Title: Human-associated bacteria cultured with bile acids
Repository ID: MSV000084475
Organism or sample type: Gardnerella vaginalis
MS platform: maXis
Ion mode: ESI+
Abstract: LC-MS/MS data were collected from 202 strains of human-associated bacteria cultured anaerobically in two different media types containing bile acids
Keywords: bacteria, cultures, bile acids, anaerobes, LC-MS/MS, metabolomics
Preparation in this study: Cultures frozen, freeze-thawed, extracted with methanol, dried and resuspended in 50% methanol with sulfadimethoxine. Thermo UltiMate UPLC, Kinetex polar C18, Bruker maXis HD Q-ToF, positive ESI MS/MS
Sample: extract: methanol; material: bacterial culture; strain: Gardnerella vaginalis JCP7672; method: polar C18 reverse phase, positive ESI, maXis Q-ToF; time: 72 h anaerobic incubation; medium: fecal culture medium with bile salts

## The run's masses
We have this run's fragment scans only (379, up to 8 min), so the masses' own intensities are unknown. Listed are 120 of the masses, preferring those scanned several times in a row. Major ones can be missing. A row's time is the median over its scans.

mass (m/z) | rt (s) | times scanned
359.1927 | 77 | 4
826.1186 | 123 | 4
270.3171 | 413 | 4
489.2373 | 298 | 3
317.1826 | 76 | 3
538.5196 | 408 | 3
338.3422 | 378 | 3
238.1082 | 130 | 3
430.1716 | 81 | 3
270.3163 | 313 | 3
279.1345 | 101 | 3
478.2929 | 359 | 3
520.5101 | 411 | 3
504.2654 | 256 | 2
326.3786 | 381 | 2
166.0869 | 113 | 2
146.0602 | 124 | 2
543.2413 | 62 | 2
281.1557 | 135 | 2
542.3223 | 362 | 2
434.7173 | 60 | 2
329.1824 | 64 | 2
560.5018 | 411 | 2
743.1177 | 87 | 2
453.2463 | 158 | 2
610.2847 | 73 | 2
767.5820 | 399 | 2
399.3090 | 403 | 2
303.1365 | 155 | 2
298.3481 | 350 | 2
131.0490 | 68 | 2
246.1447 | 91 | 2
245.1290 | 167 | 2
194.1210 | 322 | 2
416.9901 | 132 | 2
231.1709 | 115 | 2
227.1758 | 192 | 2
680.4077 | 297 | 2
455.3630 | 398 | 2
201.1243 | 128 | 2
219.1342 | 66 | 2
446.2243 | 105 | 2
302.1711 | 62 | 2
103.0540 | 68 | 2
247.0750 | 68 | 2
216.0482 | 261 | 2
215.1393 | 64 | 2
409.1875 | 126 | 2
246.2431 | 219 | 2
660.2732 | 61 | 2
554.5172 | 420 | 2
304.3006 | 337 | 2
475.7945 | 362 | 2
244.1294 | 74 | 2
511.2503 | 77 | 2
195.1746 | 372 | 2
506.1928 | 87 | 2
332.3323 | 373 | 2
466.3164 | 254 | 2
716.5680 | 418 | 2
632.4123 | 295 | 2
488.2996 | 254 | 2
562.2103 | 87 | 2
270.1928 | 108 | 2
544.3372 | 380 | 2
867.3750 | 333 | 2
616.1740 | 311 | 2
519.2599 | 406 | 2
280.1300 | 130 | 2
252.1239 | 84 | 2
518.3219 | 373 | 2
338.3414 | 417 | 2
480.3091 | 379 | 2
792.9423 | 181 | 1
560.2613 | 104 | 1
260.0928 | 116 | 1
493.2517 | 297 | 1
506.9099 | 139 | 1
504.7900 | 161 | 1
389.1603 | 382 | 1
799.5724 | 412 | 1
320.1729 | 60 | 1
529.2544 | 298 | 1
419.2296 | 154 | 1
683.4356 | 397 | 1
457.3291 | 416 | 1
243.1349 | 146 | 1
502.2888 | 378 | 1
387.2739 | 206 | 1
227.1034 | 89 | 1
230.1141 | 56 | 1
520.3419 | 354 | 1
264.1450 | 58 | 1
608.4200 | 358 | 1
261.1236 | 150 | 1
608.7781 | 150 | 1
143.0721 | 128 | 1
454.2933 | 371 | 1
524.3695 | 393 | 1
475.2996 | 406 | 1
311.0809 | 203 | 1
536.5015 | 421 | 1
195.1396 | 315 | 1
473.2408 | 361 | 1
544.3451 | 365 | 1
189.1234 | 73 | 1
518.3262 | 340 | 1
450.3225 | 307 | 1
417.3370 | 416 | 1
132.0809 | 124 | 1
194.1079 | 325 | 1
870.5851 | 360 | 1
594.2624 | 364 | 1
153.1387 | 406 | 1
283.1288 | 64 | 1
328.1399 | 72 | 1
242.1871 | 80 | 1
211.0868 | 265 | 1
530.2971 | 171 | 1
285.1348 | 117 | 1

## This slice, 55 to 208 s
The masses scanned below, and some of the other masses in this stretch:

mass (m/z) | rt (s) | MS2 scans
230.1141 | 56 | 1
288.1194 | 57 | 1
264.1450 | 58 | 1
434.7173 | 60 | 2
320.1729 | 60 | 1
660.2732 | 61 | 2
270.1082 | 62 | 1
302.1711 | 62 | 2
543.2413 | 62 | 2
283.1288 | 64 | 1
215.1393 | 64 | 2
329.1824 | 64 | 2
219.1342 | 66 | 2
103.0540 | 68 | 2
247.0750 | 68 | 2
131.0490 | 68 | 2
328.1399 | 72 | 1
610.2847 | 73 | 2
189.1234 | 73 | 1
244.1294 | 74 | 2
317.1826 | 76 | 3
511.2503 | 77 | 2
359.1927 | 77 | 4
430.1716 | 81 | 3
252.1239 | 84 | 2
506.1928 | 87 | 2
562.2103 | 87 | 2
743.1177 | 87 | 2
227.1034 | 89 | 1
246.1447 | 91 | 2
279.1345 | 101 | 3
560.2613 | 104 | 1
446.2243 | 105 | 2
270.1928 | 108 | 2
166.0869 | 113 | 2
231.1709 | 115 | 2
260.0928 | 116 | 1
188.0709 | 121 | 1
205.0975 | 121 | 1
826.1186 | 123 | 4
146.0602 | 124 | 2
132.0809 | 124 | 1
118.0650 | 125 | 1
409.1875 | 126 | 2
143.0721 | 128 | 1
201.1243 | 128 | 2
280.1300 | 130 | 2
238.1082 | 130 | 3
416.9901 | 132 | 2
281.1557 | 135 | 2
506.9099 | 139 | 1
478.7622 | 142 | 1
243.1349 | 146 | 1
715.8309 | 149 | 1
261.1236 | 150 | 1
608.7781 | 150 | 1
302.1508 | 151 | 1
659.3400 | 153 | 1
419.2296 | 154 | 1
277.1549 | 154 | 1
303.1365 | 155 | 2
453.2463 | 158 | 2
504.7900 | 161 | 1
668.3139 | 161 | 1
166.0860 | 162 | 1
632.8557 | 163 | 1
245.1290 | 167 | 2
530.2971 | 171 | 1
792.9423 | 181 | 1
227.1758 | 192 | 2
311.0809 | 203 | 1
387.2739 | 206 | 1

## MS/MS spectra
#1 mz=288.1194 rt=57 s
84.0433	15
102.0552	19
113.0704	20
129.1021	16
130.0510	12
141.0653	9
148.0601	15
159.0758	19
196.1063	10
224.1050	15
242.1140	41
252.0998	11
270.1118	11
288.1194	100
Fragments: 242.1140 C10H16N3O4+, 159.0758 C6H11N2O3+, 113.0704 C5H9N2O+. Likely formula C11H17N3O6 ([M+H]+, ion C11H18N3O6+). Estimated probability 0.77. Likely class: Carboxylic acids and derivatives.
Chance of each structure for C11H17N3O6 [M+H]+: CN1CCN(C(=O)NC(CCC(=O)O)C(=O)O)CC1=O: 9%; O=NN1CCC(C(=O)NC(CCC(=O)O)C(=O)O)CC1 (in silico): 4%; something else: 87%

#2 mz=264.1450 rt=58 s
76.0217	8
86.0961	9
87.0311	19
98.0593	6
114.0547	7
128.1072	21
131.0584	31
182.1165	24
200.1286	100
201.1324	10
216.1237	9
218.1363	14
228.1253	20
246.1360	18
Fragment formulas: 216.1237 C10H18NO4+, 200.1286 C10H18NO3+, 182.1165 C10H16NO2+, 128.1072 C7H14NO+. Composition C11H22NO6+; not identified further. Estimated probability 1.00. Likely class: Carboxylic acids and derivatives.

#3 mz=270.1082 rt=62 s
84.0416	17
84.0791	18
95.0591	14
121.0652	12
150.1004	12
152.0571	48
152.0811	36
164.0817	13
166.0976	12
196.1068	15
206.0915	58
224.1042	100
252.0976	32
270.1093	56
Fragments: 252.0976 C11H14N3O4+, 224.1042 C10H14N3O3+, 206.0915 C10H12N3O2+, 164.0817 C8H10N3O+, 152.0811 C7H10N3O+, 121.0652 C8H9O+. Composition C11H16N3O5+; not identified further. Estimated probability 0.99. Likely class: Carboxylic acids and derivatives.

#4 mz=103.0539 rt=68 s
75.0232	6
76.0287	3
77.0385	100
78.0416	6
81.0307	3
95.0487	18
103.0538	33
Composition C8H7+; not identified further. Estimated probability 0.99.

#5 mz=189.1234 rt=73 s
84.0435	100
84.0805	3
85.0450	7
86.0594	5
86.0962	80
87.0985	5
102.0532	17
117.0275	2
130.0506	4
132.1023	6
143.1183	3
Peaks explained: 132.1023 C6H14NO2+, 86.0962 C5H12N+, 86.0594 C4H8NO+, 84.0435 C4H6NO+. Likely formula C8H16N2O3 ([M+H]+, ion C8H17N2O3+). Estimated probability 0.97. Likely class: Carboxylic acids and derivatives.
Chance of each structure for C8H16N2O3 [M+H]+: Gly-Leu, CC(C)CC(NC(=O)CN)C(=O)O: 33%; Gly-Ile, CCC(C)C(NC(=O)CN)C(=O)O: 10%; something else: 57%

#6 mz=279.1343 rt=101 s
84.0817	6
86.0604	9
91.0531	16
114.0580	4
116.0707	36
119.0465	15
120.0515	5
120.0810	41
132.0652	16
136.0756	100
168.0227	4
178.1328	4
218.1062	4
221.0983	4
Assigned product ions: 136.0756 C8H10NO+, 120.0810 C8H10N+, 116.0707 C5H10NO2+. Likely formula C14H18N2O4 ([M+H]+, ion C14H19N2O4+). Estimated probability 0.94. Likely class: Carboxylic acids and derivatives.
Chance of each structure for C14H18N2O4 [M+H]+: tyrosyl-proline, NC(Cc1ccc(O)cc1)C(=O)N1CCCC1C(=O)O: 35%; something else: 65%

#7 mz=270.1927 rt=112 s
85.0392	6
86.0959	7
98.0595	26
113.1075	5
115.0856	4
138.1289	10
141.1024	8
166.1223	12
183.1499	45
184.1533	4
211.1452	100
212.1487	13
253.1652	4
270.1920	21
Likely formula C12H23N5O2 ([M+H]+, ion C12H24N5O2+). Estimated probability 0.97.
Chance of each structure for C12H23N5O2 [M+H]+: cyclo(L-Leu-Arg), CC(C)CC1NC(=O)C(CCCNC(=N)N)NC1=O: 44%; CCC(C)C1NC(=O)C(CCCNC(=N)N)NC1=O (in silico): 7%; something else: 49%

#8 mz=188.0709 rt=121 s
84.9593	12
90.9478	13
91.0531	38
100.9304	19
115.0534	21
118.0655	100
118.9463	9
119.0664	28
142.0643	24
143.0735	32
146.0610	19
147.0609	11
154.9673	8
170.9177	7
Assigned product ions: 142.0643 C10H8N+, 118.0655 C8H8N+. Composition C11H10NO2+; not identified further. Estimated probability 1.00.

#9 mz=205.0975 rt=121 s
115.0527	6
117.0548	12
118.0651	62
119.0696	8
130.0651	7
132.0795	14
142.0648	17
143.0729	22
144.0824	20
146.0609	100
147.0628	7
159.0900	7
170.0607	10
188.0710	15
The precursor loses H3N (ammonia) to 188.0710, C2H5NO2 (glycine) to 130.0651. Diagnostic: 130.0651 indolylmethyl (quinolinium). Neutral formula C11H12N2O2 ([M+H]+); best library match Tryptophan, SMILES NC(Cc1c[nH]c2ccccc12)C(=O)O.

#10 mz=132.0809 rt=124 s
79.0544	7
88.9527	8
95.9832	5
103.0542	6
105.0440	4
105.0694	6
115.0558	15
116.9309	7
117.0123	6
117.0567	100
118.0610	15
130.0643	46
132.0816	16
Peaks explained: 105.0694 C8H9+, 103.0542 C8H7+, 79.0544 C6H7+. Composition C9H10N+; not identified further. Possibly formed in the source. Estimated probability 1.00.

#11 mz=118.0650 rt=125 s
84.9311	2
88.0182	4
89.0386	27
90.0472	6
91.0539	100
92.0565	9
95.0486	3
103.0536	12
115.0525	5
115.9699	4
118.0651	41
Peaks explained: 91.0539 C7H7+, 89.0386 C7H5+. Composition C8H8N+; not identified further. Estimated probability 1.00.

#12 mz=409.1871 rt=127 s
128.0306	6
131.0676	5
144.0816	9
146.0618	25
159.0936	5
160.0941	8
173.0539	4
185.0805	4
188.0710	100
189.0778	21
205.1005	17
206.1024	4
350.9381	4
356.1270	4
Peaks explained: 205.1005 C16H13+, 189.0778 C9H9N4O+, 188.0710 C11H10NO2+. Composition C22H25N4O4+; not identified further. Estimated probability 0.99. Likely class: Indoles and derivatives.

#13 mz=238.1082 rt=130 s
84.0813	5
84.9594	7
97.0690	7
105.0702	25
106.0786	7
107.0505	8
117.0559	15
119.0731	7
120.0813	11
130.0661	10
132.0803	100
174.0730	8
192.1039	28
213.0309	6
Assigned ions: 132.0803 C9H10N+, 120.0813 C8H10N+, 105.0702 C8H9+. Likely formula C12H15NO4 ([M+H]+, ion C12H16NO4+). Estimated probability 0.93. Likely class: Carboxylic acids and derivatives.

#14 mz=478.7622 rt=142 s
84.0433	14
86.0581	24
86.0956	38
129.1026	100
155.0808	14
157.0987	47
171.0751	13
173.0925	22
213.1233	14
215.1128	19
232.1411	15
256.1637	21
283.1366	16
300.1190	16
Fragments with one fitting formula: 129.1026 C6H13N2O+, 86.0956 C5H12N+.

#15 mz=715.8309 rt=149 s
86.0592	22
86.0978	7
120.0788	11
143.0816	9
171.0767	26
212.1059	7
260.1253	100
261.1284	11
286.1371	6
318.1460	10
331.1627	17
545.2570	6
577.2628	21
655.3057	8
Fragments with one fitting formula: 143.0816 C6H11N2O2+, 86.0592 C4H8NO+.

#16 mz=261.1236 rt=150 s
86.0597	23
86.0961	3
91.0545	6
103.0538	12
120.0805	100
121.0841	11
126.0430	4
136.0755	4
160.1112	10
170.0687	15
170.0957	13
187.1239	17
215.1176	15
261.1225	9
Assigned ions: 187.1239 C12H15N2+, 120.0805 C8H10N+, 86.0597 C4H8NO+. Level 3: C14H16N2O3 | [M+H]+ | cyclo(-L-Phe-D-6-Hyp) or isomer | O=C1C(Cc2ccccc2)NC(=O)C2(O)CCCN12 Could also be cyclo(Phe-4-Hyp) (O=C1NC(Cc2ccccc2)C(=O)N2CC(O)CC12).

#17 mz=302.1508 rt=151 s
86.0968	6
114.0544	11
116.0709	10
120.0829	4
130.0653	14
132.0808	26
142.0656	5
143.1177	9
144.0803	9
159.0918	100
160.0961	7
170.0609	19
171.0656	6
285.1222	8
Assigned ions: 170.0609 C11H8NO+, 159.0918 C10H11N2+, 132.0808 C9H10N+. Likely trp-pro, NC(Cc1c[nH]c2ccccc12)C(=O)N1CCCC1C(=O)O or a close isomer (C16H19N3O3, [M+H]+). Estimated probability 0.82. Likely class: Carboxylic acids and derivatives.

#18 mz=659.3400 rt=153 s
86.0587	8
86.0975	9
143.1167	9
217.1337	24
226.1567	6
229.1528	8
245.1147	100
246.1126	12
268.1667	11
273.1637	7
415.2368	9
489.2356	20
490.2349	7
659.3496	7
Best ion formula, uncertain: C32H47N6O9+. Estimated probability 0.56.
Chance of each structure for C32H46N6O9 [M+H]+: CC(NC(=O)C(N)C(C)C)C(=O)N1CCCC1C(=O)NC(Cc1ccccc1)C(=O)N1CCCC1C(=O)NC(CCC(=O)O)C(=O)O: 35%; something else: 65%

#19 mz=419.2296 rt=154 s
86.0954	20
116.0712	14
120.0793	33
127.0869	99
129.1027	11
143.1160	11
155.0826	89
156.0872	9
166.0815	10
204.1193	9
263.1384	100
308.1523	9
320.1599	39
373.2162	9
Fragments: 320.1599 C16H22N3O4+, 263.1384 C14H19N2O3+, 127.0869 C6H11N2O+. Likely formula C21H30N4O5 ([M+H]+, ion C21H31N4O5+). Estimated probability 0.95. Likely class: Polypeptides.
Chance of each structure for C21H30N4O5 [M+H]+: CC(C)C(N)C(=O)NCC(=O)N1CCCC1C(=O)NC(Cc1ccccc1)C(=O)O (in silico): 22%; something else: 78%

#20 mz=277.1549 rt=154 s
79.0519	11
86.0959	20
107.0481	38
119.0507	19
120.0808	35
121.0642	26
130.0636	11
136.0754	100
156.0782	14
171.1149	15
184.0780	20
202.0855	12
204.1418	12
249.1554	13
Likely formula C15H20N2O3 ([M+H]+, ion C15H21N2O3+). Estimated probability 0.84. Likely class: Carboxylic acids and derivatives.
Chance of each structure for C15H20N2O3 [M+H]+: CCC(C)C1NC(=O)C(Cc2ccc(O)cc2)NC1=O: 14%; Cyclo(Tyr-Leu), CC(C)CC1NC(=O)C(Cc2ccc(O)cc2)NC1=O: 14%; something else: 72%

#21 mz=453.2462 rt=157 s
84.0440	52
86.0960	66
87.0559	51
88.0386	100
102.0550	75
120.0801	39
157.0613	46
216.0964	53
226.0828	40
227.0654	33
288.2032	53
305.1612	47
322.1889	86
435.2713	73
Fragments with one fitting formula: 102.0550 C4H8NO2+, 88.0386 C3H6NO2+, 87.0559 C3H7N2O+, 86.0960 C5H12N+, 84.0440 C4H6NO+.

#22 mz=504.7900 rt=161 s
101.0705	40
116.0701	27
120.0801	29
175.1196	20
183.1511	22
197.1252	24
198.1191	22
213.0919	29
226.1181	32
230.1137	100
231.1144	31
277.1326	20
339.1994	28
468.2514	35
Fragments with one fitting formula: 120.0801 C8H10N+, 116.0701 C5H10NO2+, 101.0705 C4H9N2O+.

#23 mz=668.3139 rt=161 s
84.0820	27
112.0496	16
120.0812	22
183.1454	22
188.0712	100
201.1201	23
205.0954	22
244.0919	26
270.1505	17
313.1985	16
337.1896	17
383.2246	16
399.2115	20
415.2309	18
Fragments with one fitting formula: 120.0812 C8H10N+, 112.0496 C4H6N3O+.

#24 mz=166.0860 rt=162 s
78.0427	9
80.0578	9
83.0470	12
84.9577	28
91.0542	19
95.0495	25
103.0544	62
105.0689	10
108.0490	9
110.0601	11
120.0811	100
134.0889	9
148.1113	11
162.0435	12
Precursor loses CH2O2 to 120.0811, C2H5NO2 to 91.0542. Assigned ions: 120.0811 C8H10N+, 103.0544 C8H7+. Likely formula C9H11NO2 ([M+H]+, ion C9H12NO2+). Estimated probability 0.82.

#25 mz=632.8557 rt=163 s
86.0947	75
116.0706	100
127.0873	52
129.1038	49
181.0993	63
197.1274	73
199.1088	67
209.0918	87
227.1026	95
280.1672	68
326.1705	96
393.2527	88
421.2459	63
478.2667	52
Fragments with one fitting formula: 127.0873 C6H11N2O+, 116.0706 C5H10NO2+.

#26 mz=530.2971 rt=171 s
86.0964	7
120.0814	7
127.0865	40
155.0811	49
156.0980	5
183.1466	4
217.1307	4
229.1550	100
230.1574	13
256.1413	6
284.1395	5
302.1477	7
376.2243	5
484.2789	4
Assigned ions: 229.1550 C11H21N2O3+, 155.0811 C7H11N2O2+, 127.0865 C6H11N2O+. Likely formula C27H39N5O6 ([M+H]+, ion C27H40N5O6+). Estimated probability 0.93.
Chance of each structure for C27H39N5O6 [M+H]+: CCC(C)C(NC(=O)C1CCCN1C(=O)C(Cc1ccccc1)NC(=O)C1CCCN1C(=O)CN)C(=O)O: 49%; CC(C)CC(NC(=O)C1CCCN1C(=O)C(Cc1ccccc1)NC(=O)C1CCCN1C(=O)CN)C(=O)O: 21%; something else: 30%

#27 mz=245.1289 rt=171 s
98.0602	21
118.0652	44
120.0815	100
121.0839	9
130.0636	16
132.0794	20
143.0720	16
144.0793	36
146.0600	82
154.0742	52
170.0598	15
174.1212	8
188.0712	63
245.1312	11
Fragment formulas: 146.0600 C9H8NO+, 120.0815 C8H10N+. Likely cyclo(L-Phe-D-Pro), O=C1NC(Cc2ccccc2)C(=O)N2CCCC12 or a close isomer (C14H16N2O2, [M+H]+). Estimated probability 0.81. Likely class: Carboxylic acids and derivatives.

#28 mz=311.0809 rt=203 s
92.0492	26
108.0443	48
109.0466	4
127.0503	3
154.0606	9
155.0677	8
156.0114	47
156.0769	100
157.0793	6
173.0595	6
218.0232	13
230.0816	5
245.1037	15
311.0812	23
Fragment formulas: 156.0769 C6H10N3O2+, 156.0114 C6H6NO2S+, 108.0443 C6H6NO+. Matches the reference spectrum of Sulfadimethoxine. Formula C12H14N4O4S, ion [M+H]+, structure COc1cc(NS(=O)(=O)c2ccc(N)cc2)nc(OC)n1. The spectrum does not separate it from Sulfadoxine (COc1ncnc(NS(=O)(=O)c2ccc(N)cc2)c1OC).

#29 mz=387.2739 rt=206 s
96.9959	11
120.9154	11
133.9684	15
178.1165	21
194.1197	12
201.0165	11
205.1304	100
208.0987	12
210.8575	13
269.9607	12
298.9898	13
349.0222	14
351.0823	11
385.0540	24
Composition C20H36N4NaO2+; not identified further. A better scan would help confirm this. Some main peaks are unassigned, so the spectrum may be mixed.

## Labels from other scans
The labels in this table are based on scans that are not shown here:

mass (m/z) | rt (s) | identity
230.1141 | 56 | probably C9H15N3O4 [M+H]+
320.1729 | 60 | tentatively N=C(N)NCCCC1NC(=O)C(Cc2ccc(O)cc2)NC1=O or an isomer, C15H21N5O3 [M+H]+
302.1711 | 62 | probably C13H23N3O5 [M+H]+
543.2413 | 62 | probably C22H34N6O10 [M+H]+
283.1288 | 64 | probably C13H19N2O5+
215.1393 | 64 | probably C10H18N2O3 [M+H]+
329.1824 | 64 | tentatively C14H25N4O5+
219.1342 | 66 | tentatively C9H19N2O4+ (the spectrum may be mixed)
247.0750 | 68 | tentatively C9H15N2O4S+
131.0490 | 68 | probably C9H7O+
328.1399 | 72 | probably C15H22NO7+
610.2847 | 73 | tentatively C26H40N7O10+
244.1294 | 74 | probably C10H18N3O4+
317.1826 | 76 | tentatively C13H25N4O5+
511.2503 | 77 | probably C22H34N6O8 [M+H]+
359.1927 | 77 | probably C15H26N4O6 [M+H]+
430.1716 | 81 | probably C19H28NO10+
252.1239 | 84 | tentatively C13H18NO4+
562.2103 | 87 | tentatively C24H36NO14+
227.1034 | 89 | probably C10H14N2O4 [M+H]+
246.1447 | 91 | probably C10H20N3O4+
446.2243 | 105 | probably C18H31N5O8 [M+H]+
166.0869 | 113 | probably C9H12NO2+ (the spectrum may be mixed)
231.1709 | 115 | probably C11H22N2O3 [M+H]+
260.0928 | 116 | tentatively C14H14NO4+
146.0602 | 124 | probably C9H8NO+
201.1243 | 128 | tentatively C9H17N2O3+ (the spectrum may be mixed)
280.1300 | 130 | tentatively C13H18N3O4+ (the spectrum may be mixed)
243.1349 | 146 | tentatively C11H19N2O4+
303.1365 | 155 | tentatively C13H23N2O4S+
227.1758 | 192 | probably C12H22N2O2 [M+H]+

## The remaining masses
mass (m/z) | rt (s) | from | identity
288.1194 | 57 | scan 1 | probably C11H17N3O6 [M+H]+
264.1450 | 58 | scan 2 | C11H22NO6+
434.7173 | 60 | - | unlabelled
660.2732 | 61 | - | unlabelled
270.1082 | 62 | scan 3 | C11H16N3O5+
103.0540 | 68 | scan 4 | C8H7+
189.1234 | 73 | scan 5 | probably C8H16N2O3 [M+H]+
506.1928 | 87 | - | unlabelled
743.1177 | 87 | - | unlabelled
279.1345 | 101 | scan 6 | probably C14H18N2O4 [M+H]+
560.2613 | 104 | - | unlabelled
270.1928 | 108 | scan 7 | probably C12H23N5O2 [M+H]+
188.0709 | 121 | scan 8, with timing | probably [M+H-NH3]+ of the molecule that gives 205.0975 (putatively Tryptophan)
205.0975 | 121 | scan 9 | putatively Tryptophan, C11H12N2O2 [M+H]+
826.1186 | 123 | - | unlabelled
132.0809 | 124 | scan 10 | C9H10N+
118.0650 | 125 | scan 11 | C8H8N+
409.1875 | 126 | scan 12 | C22H25N4O4+
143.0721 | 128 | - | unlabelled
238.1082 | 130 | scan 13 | probably C12H15NO4 [M+H]+
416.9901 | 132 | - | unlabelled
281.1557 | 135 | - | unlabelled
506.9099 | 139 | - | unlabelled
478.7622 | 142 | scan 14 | unlabelled
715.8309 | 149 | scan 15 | unlabelled
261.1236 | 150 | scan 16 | tentatively cyclo(-L-Phe-D-6-Hyp) or an isomer, C14H16N2O3 [M+H]+
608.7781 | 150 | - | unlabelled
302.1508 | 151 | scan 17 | likely trp-pro or an isomer, C16H19N3O3 [M+H]+
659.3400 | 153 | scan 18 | tentatively C32H47N6O9+
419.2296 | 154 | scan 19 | probably C21H30N4O5 [M+H]+
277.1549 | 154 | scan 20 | probably C15H20N2O3 [M+H]+
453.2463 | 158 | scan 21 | unlabelled
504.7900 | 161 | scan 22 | unlabelled
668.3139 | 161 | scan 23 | unlabelled
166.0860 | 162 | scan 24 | probably C9H11NO2 [M+H]+
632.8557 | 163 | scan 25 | unlabelled
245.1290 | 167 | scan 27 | likely cyclo(L-Phe-D-Pro) or an isomer, C14H16N2O2 [M+H]+
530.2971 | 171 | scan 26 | probably C27H39N5O6 [M+H]+
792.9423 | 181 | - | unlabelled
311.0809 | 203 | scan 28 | putatively Sulfadimethoxine or an isomer, C12H14N4O4S [M+H]+, often an added standard
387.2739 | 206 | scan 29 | probably C20H36N4NaO2+ (the spectrum may be mixed)

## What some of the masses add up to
- At 121 s, 2 masses probably come from one molecule, putatively Tryptophan (C11H12N2O2): 205.0975 [M+H]+ and 188.0709 [M+H-NH3]+.